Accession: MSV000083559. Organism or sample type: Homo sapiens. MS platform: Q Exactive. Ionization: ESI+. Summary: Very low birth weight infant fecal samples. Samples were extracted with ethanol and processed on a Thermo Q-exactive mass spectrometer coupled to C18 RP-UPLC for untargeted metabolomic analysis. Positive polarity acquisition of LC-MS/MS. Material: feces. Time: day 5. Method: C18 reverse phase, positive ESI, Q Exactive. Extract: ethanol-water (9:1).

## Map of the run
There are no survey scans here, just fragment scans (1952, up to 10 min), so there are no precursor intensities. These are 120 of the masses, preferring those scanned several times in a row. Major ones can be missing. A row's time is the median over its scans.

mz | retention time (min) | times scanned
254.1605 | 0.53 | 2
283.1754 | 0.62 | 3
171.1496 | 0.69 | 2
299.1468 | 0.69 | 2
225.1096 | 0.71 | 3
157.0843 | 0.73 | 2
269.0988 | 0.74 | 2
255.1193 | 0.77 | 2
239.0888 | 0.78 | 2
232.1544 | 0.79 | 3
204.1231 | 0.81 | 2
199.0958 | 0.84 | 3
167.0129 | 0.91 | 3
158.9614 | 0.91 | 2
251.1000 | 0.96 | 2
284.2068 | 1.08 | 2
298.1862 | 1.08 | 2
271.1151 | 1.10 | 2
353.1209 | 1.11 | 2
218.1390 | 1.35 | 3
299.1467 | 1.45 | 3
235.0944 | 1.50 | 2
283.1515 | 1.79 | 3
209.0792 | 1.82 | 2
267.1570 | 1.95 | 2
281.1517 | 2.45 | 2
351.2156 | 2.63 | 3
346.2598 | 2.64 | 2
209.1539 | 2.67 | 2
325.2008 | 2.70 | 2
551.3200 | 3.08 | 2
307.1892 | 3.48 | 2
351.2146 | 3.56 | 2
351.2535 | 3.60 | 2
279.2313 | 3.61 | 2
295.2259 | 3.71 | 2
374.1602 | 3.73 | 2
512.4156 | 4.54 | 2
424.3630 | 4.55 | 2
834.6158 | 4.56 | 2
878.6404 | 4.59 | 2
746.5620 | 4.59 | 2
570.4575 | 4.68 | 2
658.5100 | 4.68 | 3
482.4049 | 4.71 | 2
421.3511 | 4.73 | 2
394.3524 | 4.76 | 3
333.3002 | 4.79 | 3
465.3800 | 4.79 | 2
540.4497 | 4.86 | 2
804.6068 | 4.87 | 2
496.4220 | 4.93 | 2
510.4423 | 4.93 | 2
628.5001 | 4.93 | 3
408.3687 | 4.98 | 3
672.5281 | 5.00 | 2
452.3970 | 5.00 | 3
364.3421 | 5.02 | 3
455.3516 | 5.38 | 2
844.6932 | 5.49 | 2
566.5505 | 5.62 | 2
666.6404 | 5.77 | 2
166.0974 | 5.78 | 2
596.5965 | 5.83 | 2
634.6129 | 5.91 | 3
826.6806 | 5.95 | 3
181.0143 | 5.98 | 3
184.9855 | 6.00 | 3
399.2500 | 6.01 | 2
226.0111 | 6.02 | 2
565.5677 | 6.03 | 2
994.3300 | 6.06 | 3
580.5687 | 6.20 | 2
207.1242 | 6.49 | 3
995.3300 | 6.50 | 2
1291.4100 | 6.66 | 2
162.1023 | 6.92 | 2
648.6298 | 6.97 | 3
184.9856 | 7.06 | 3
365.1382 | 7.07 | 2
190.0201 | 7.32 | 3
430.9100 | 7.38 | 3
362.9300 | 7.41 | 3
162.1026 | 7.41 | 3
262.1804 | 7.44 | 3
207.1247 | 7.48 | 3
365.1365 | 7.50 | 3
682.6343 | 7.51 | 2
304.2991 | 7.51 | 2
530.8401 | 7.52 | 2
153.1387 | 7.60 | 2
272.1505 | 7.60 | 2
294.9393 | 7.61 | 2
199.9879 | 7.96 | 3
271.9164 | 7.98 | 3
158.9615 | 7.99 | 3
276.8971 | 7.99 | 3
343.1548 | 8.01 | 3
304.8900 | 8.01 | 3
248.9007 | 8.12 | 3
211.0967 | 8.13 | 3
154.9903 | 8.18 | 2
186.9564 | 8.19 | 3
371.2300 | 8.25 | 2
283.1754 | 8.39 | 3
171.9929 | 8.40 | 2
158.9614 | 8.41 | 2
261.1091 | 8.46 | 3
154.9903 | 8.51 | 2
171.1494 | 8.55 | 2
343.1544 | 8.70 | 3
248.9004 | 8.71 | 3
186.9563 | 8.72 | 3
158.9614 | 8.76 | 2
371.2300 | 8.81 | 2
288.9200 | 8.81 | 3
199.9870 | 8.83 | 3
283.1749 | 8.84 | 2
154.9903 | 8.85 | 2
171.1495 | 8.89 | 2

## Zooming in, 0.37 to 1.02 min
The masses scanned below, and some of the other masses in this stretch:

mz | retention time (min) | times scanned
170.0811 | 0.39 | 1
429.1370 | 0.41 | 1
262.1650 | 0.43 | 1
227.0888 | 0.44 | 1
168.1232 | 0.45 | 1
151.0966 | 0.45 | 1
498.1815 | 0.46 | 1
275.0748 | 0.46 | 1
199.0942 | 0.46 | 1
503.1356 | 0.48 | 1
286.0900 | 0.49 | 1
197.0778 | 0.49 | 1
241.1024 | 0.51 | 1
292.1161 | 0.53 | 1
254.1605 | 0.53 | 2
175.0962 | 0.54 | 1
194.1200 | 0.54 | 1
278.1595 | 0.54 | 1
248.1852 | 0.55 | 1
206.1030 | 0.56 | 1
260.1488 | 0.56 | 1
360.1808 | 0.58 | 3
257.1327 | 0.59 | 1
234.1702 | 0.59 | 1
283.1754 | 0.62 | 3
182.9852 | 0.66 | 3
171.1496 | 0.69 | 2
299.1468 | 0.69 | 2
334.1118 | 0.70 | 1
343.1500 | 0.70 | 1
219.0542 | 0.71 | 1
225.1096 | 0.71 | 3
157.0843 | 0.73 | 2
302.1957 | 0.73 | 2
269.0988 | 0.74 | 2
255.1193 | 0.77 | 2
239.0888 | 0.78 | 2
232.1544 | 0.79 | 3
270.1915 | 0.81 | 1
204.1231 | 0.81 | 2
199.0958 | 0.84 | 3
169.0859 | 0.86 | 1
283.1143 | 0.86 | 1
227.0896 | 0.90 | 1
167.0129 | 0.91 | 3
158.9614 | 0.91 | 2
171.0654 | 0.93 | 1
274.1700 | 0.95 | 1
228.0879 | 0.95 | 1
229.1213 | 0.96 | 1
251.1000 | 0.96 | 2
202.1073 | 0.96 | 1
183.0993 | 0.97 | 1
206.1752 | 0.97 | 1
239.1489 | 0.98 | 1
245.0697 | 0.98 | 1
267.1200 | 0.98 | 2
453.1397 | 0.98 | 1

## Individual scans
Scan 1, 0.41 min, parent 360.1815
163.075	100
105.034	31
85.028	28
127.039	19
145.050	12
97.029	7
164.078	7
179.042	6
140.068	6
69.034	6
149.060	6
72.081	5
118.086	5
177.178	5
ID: Tentatively Di(propylene glycol) dibenzoate, CC(COCC(C)OC(=O)c1ccccc1)OC(=O)c1ccccc1 or a related isomer (C20H22O5, [M+NH4]+). Confidence 0.60. Class: Benzene and substituted derivatives. This scan alone may not settle the call.
Ranked candidates for C20H22O5 [M+NH4]+: Di(propylene glycol) dibenzoate, CC(COCC(C)OC(=O)c1ccccc1)OC(=O)c1ccccc1: 29%; 2-(2-benzoyloxypropoxy)propyl benzoate, CC(COC(=O)c1ccccc1)OCC(C)OC(=O)c1ccccc1: 15%; 2-(1-benzoyloxypropan-2-yloxy)propyl benzoate, CC(COC(=O)c1ccccc1)OC(C)COC(=O)c1ccccc1: 8%; 3-(3-benzoyloxypropoxy)propyl benzoate, O=C(OCCCOCCCOC(=O)c1ccccc1)c1ccccc1: 4%; not listed: 44%
Assigned peaks: 69.034 = C4H5O+; 85.028 = C4H5O2+; 97.029 = C5H5O2+; 105.034 = C7H5O+; 127.039 = C6H7O3+; 145.050 = C6H9O4+; 149.060 = C9H9O2+; 163.075 = C10H11O2+

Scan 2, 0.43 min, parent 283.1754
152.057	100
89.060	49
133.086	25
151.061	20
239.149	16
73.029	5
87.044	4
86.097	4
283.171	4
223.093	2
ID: Likely Hexaethylene glycol, OCCOCCOCCOCCOCCOCCO (C12H26O7, [M+H]+).

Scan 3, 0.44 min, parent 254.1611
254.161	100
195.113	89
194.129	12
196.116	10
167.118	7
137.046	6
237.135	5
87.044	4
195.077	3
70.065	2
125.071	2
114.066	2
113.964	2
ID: Tentatively Verpacamide A, NC(N)=NCCCC1NC(=O)C2CCCN2C1=O or a related isomer (C11H19N5O2, [M+H]+). Confidence 0.59. Class: Carboxylic acids and derivatives.
Assigned peaks: 87.044 = C4H7O2+; 137.046 = C5H5N4O+; 167.118 = C9H15N2O+; 194.129 = C10H16N3O+; 195.113 = C10H15N2O2+; 237.135 = C11H17N4O2+; 254.161 = C11H20N5O2+ precursor

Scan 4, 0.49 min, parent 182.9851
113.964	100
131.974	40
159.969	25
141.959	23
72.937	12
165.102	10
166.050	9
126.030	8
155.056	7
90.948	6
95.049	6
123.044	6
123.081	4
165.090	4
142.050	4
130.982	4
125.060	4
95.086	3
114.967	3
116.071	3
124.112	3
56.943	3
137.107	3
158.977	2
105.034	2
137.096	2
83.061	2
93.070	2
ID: Likely inorganic or metal-containing ion. Confidence 0.80.

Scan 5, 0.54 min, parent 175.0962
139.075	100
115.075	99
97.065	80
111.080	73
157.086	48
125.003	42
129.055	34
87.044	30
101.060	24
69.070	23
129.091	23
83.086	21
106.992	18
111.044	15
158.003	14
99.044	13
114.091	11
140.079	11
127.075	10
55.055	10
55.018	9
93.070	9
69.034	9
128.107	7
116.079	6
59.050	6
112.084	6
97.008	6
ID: C8H15O4+; most likely C8H14O4 as [M+H]+. No structure assigned. Confidence 0.86.
Assigned peaks: 55.018 = C3H3O+; 55.055 = C4H7+; 59.050 = C3H7O+; 69.034 = C4H5O+; 69.070 = C5H9+; 83.086 = C6H11+; 87.044 = C4H7O2+; 93.070 = C7H9+; 97.065 = C6H9O+; 99.044 = C5H7O2+; 101.060 = C5H9O2+; 111.044 = C6H7O2+; 111.080 = C7H11O+; 115.075 = C6H11O2+; 127.075 = C7H11O2+; 129.055 = C6H9O3+; 129.091 = C7H13O2+; 139.075 = C8H11O2+; 157.086 = C8H13O3+

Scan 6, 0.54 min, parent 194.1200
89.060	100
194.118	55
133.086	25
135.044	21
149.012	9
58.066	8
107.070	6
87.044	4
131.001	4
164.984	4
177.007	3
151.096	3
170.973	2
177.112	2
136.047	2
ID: Composition C11H16NO2+; not identified further. Confidence 0.91.
Assigned peaks: 58.066 = C3H8N+; 87.044 = C4H7O2+; 135.044 = C8H7O2+; 194.118 = C11H16NO2+ precursor

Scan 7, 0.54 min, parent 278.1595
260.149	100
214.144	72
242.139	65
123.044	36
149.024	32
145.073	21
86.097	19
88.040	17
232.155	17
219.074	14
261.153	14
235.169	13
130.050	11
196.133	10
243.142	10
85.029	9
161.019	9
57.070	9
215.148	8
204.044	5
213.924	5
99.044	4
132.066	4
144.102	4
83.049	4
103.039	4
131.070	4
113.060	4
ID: C12H24NO6+; most likely C12H23NO6 as [M+H]+. No structure assigned. Confidence 0.93.
Assigned peaks: 57.070 = C4H9+; 83.049 = C5H7O+; 85.029 = C4H5O2+; 86.097 = C5H12N+; 88.040 = C3H6NO2+; 99.044 = C5H7O2+; 103.039 = C4H7O3+; 113.060 = C6H9O2+; 123.044 = C7H7O2+; 130.050 = C5H8NO3+; 131.070 = C6H11O3+; 132.066 = C5H10NO3+; 144.102 = C7H14NO2+; 149.024 = C8H5O3+; 196.133 = C11H18NO2+; 214.144 = C11H20NO3+; 232.155 = C11H22NO4+; 242.139 = C12H20NO4+; 260.149 = C12H22NO5+

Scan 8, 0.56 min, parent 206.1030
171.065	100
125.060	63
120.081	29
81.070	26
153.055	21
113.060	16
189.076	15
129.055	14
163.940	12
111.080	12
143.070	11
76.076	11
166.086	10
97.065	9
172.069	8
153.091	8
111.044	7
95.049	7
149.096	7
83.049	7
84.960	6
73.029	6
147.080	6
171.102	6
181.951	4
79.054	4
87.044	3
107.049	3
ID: C8H16NO5+; most likely C8H12O5 as [M+NH4]+. No structure assigned. Confidence 0.97.
Assigned peaks: 73.029 = C3H5O2+; 81.070 = C6H9+; 83.049 = C5H7O+; 95.049 = C6H7O+; 97.065 = C6H9O+; 111.044 = C6H7O2+; 111.080 = C7H11O+; 113.060 = C6H9O2+; 125.060 = C7H9O2+; 129.055 = C6H9O3+; 143.070 = C7H11O3+; 153.055 = C8H9O3+; 171.065 = C8H11O4+; 189.076 = C8H13O5+

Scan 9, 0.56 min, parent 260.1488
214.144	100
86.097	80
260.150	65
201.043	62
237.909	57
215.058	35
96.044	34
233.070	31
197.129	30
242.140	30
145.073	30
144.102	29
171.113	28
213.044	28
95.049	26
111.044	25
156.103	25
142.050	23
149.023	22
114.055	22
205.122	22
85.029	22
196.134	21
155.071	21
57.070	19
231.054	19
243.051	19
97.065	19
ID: Appears at about the same time as scan 7, and the two masses fit one molecule, C12H23NO6, as [M+H]+ there and [M+H-H2O]+ here. That would make the ion C12H22NO5+.
Assigned peaks: 57.070 = C4H9+; 85.029 = C4H5O2+; 86.097 = C5H12N+; 95.049 = C6H7O+; 96.044 = C5H6NO+; 97.065 = C6H9O+; 111.044 = C6H7O2+; 114.055 = C5H8NO2+; 142.050 = C6H8NO3+; 144.102 = C7H14NO2+; 155.071 = C8H11O3+; 156.103 = C8H14NO2+; 196.134 = C11H18NO2+; 214.144 = C11H20NO3+; 242.140 = C12H20NO4+; 260.150 = C12H22NO5+ precursor

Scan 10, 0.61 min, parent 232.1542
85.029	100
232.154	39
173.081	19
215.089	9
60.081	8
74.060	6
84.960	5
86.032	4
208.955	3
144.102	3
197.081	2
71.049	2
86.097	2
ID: CAR 4:0, C11H21NO4, [M+H]+ (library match). Belongs to acylcarnitine.
Assigned peaks: 60.081 = C3H10N+; 71.049 = C4H7O+; 85.029 = C4H5O2+; 144.102 = C7H14NO2+; 173.081 = C8H13O4+; 232.154 = C11H22NO4+ precursor

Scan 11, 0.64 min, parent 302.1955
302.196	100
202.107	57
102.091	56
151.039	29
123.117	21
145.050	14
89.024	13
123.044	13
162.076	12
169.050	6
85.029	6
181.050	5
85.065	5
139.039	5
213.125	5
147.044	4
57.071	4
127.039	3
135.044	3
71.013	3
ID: C15H28NO5+; most likely C15H27NO5 as [M+H]+. No structure assigned. Confidence 0.90.
Assigned peaks: 57.071 = C4H9+; 71.013 = C3H3O2+; 85.029 = C4H5O2+; 85.065 = C5H9O+; 89.024 = C3H5O3+; 102.091 = C5H12NO+; 123.044 = C7H7O2+; 123.117 = C9H15+; 127.039 = C6H7O3+; 135.044 = C8H7O2+; 139.039 = C7H7O3+; 145.050 = C6H9O4+; 147.044 = C9H7O2+; 151.039 = C8H7O3+; 162.076 = C6H12NO4+; 202.107 = C9H16NO4+; 302.196 = C15H28NO5+ precursor

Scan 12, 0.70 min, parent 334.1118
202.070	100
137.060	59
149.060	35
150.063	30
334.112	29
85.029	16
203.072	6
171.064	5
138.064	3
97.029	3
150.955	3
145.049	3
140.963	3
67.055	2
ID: C12H17N5NaO5+; most likely C12H17N5O5 as [M+Na]+. No structure assigned. Confidence 0.91. Class: Purine nucleosides.
Assigned peaks: 85.029 = C4H5O2+; 137.060 = C8H9O2+; 149.060 = C9H9O2+; 202.070 = C7H9N5NaO+; 334.112 = C12H17N5NaO5+ precursor

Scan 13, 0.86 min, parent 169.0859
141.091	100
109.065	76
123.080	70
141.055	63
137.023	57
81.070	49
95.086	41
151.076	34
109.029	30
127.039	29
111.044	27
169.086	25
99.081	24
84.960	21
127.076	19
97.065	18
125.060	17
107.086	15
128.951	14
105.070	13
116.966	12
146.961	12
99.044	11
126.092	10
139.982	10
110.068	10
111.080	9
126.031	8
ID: Composition C9H13O3+; not identified further. Confidence 1.00.
Assigned peaks: 81.070 = C6H9+; 95.086 = C7H11+; 97.065 = C6H9O+; 99.044 = C5H7O2+; 99.081 = C6H11O+; 105.070 = C8H9+; 107.086 = C8H11+; 109.029 = C6H5O2+; 109.065 = C7H9O+; 111.044 = C6H7O2+; 111.080 = C7H11O+; 123.080 = C8H11O+; 125.060 = C7H9O2+; 127.039 = C6H7O3+; 127.076 = C7H11O2+; 141.055 = C7H9O3+; 141.091 = C8H13O2+; 151.076 = C9H11O2+; 169.086 = C9H13O3+ precursor

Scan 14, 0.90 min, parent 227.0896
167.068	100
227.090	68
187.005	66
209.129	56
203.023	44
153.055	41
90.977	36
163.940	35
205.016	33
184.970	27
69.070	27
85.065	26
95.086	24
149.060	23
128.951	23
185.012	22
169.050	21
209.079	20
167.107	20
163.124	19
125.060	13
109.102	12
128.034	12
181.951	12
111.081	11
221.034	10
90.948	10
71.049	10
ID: Composition C11H15O5+; not identified further. This scan alone may not settle the call.

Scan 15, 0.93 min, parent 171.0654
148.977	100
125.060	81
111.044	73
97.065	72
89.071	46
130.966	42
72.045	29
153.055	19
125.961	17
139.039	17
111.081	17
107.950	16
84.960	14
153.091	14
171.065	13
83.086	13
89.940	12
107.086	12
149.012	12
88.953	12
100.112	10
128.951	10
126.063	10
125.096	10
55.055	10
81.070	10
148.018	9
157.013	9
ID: C8H11O4+; most likely C8H10O4 as [M+H]+. No structure assigned.

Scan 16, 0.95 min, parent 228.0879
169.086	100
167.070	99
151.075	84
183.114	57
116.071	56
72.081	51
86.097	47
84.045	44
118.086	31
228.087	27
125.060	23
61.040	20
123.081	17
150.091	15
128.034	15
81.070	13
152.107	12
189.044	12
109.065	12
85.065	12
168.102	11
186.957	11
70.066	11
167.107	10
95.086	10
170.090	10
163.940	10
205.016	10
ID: Ion formula probably C10H14NO5+. This spectrum alone may not be enough to confirm it. Confidence 0.63.
Assigned peaks: 70.066 = C4H8N+; 72.081 = C4H10N+; 81.070 = C6H9+; 84.045 = C4H6NO+; 85.065 = C5H9O+; 95.086 = C7H11+; 109.065 = C7H9O+; 116.071 = C5H10NO2+; 123.081 = C8H11O+; 125.060 = C7H9O2+; 128.034 = C5H6NO3+; 150.091 = C9H12NO+; 151.075 = C9H11O2+; 167.070 = C9H11O3+; 169.086 = C9H13O3+; 228.087 = C10H14NO5+ precursor

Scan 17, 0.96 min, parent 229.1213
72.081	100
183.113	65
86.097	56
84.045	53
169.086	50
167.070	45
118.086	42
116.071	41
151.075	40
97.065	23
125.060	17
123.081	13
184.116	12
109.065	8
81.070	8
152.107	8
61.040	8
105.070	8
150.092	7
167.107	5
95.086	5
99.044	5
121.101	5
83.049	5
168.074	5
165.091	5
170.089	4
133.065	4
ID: Losses from the precursor: C6H6 to 151.075. Small ions: 105.070 C8H9+, 86.097 C5H12N+, 81.070 C6H9+, 72.081 C4H10N+.

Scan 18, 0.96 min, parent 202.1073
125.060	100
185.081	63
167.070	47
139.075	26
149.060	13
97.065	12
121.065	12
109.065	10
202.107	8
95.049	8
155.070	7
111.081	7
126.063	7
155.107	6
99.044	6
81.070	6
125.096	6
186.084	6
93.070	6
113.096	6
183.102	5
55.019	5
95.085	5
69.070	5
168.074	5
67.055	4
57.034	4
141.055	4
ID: Composition C9H16NO4+; not identified further. Confidence 1.00.
Assigned peaks: 55.019 = C3H3O+; 57.034 = C3H5O+; 67.055 = C5H7+; 69.070 = C5H9+; 81.070 = C6H9+; 93.070 = C7H9+; 95.049 = C6H7O+; 95.085 = C7H11+; 97.065 = C6H9O+; 99.044 = C5H7O2+; 109.065 = C7H9O+; 111.081 = C7H11O+; 113.096 = C7H13O+; 121.065 = C8H9O+; 125.060 = C7H9O2+; 125.096 = C8H13O+; 139.075 = C8H11O2+; 141.055 = C7H9O3+; 149.060 = C9H9O2+; 155.070 = C8H11O3+; 167.070 = C9H11O3+; 185.081 = C9H13O4+; 202.107 = C9H16NO4+ precursor

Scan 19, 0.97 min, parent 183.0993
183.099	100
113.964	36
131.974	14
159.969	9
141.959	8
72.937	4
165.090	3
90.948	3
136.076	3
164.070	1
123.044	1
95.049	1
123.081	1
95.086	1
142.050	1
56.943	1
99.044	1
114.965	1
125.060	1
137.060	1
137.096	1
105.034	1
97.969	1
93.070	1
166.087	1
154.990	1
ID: Composition C6H11N6O+; not identified further. This scan alone may not settle the call.

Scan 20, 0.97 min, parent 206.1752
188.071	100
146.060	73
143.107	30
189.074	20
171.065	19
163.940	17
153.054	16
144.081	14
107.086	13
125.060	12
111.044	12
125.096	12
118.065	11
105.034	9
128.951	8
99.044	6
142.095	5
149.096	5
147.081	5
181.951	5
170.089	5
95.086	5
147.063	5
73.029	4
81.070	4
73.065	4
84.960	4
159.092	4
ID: Composition C10H24NO3+; not identified further. This scan alone may not settle the call. Some main peaks are unassigned, so the spectrum may be mixed.

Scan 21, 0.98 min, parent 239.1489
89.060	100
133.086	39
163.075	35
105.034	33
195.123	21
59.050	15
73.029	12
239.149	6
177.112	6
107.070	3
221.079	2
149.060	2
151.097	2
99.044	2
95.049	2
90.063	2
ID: Composition C10H23O6+; not identified further. Confidence 1.00. Class: Organooxygen compounds. Possibly formed in the source.
Assigned peaks: 59.050 = C3H7O+; 73.029 = C3H5O2+; 89.060 = C4H9O2+; 105.034 = C7H5O+; 133.086 = C6H13O3+; 177.112 = C8H17O4+; 195.123 = C8H19O5+; 239.149 = C10H23O6+ precursor

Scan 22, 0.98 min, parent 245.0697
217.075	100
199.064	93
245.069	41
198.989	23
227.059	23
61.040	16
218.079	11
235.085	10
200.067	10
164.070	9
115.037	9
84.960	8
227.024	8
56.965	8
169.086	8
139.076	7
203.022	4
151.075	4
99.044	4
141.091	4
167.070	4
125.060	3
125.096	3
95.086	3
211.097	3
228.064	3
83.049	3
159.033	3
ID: Likely metal adduct ion. Confidence 0.66.

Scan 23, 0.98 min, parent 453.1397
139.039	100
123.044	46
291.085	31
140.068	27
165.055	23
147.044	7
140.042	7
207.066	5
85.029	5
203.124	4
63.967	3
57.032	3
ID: C21H25O11+; most likely C21H24O11 as [M+H]+. No structure assigned. Confidence 0.97. Class: Flavonoids.
Ranked candidates for C21H24O11 [M+H]+: Catechin 7-O-glucopyranoside, OCC1OC(Oc2cc(O)c3c(c2)OC(c2ccc(O)c(O)c2)C(O)C3)C(O)C(O)C1O: 50%; Catechin-5-O-glucoside, OCC1OC(Oc2cc(O)cc3c2CC(O)C(c2ccc(O)c(O)c2)O3)C(O)C(O)C1O: 17%; Catechin 4'-O-glucopyranoside, OCC1OC(Oc2ccc(C3Oc4cc(O)cc(O)c4CC3O)cc2O)C(O)C(O)C1O: 7%; Catechin 3'-glucoside, OCC1OC(Oc2cc(C3Oc4cc(O)cc(O)c4CC3O)ccc2O)C(O)C(O)C1O: 5%; not listed: 21%
Assigned peaks: 85.029 = C4H5O2+; 123.044 = C7H7O2+; 139.039 = C7H7O3+; 147.044 = C9H7O2+; 165.055 = C9H9O3+; 207.066 = C11H11O4+; 291.085 = C15H15O6+

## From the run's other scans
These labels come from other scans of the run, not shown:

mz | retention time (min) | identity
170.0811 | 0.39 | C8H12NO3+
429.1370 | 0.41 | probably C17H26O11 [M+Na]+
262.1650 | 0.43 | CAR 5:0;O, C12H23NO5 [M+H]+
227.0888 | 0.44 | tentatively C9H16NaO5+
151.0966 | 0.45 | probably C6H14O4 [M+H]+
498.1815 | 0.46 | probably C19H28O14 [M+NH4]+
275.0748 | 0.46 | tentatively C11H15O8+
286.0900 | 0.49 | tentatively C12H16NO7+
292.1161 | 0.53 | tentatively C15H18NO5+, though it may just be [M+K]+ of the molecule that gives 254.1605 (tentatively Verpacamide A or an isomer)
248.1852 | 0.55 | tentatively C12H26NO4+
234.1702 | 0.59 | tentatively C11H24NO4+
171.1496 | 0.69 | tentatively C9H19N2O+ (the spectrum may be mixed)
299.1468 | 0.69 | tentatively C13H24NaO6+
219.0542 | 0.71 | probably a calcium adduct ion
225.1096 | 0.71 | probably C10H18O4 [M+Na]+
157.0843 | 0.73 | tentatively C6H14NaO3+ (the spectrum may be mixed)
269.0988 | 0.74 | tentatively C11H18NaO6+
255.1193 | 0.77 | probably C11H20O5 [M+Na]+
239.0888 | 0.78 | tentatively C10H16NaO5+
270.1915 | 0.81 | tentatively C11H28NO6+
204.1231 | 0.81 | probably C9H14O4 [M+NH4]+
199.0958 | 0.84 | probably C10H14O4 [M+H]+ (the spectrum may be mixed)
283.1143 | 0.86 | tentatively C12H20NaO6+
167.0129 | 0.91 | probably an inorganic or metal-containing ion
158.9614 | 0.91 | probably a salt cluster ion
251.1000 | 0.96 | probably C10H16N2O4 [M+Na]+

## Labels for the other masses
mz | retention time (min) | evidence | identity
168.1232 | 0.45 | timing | probably [M+NH4]+ of the molecule that gives 151.0966 (C6H14O4)
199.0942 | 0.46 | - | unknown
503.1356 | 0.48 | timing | probably [M+Na]+ of the molecule that gives 498.1815 (C19H28O14)
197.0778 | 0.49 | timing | probably [M+Na]+ of the molecule that gives 175.0962 (C8H14O4)
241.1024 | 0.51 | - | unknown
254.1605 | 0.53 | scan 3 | tentatively Verpacamide A or an isomer, C11H19N5O2 [M+H]+
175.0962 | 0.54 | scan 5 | probably C8H14O4 [M+H]+
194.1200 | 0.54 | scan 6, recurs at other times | C11H16NO2+ (perhaps background, or a peak's tail)
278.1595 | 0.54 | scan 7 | probably C12H23NO6 [M+H]+
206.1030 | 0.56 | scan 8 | probably C8H12O5 [M+NH4]+
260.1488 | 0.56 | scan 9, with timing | probably [M+H-H2O]+ of the molecule that gives 278.1595 (C12H23NO6)
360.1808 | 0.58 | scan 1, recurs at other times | tentatively Di(propylene glycol) dibenzoate or an isomer, C20H22O5 [M+NH4]+, usually a lab contaminant (perhaps background, or a peak's tail)
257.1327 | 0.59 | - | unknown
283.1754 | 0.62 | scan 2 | likely Hexaethylene glycol, C12H26O7 [M+H]+, usually a lab contaminant
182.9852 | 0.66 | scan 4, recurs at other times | probably an inorganic or metal-containing ion (perhaps background, or a peak's tail)
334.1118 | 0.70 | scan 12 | probably C12H17N5O5 [M+Na]+
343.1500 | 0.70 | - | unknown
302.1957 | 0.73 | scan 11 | probably C15H27NO5 [M+H]+
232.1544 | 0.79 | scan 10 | putatively CAR 4:0, C11H21NO4 [M+H]+
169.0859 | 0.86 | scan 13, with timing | probably [M+H-H2O]+ of the molecule that gives 204.1231 (C9H14O4)
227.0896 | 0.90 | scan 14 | probably C11H15O5+
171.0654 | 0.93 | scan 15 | probably C8H10O4 [M+H]+
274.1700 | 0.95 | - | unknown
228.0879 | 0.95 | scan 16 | tentatively C10H14NO5+
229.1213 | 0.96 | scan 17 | unknown
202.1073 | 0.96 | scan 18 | C9H16NO4+
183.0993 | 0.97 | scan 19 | probably C6H11N6O+
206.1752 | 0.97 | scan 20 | probably C10H24NO3+ (the spectrum may be mixed)
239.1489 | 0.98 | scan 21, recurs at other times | C10H23O6+ (perhaps background, or a peak's tail)
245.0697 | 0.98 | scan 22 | probably a metal adduct ion
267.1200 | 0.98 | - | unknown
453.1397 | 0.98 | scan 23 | probably C21H24O11 [M+H]+

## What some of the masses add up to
- At 0.45 min, 2 masses probably come from one molecule, C6H14O4: 151.0966 [M+H]+ and 168.1232 [M+NH4]+.
- At 0.46 min, 2 masses probably come from one molecule, C19H28O14: 498.1815 [M+NH4]+ and 503.1356 [M+Na]+.
- At 0.54 min, 2 masses probably come from one molecule, C8H14O4: 175.0962 [M+H]+ and 197.0778 [M+Na]+.
- At 0.54 min, 2 masses probably come from one molecule, C12H23NO6: 278.1595 [M+H]+ and 260.1488 [M+H-H2O]+.
- At 0.81 min, 2 masses probably come from one molecule, C9H14O4: 204.1231 [M+NH4]+ and 169.0859 [M+H-H2O]+.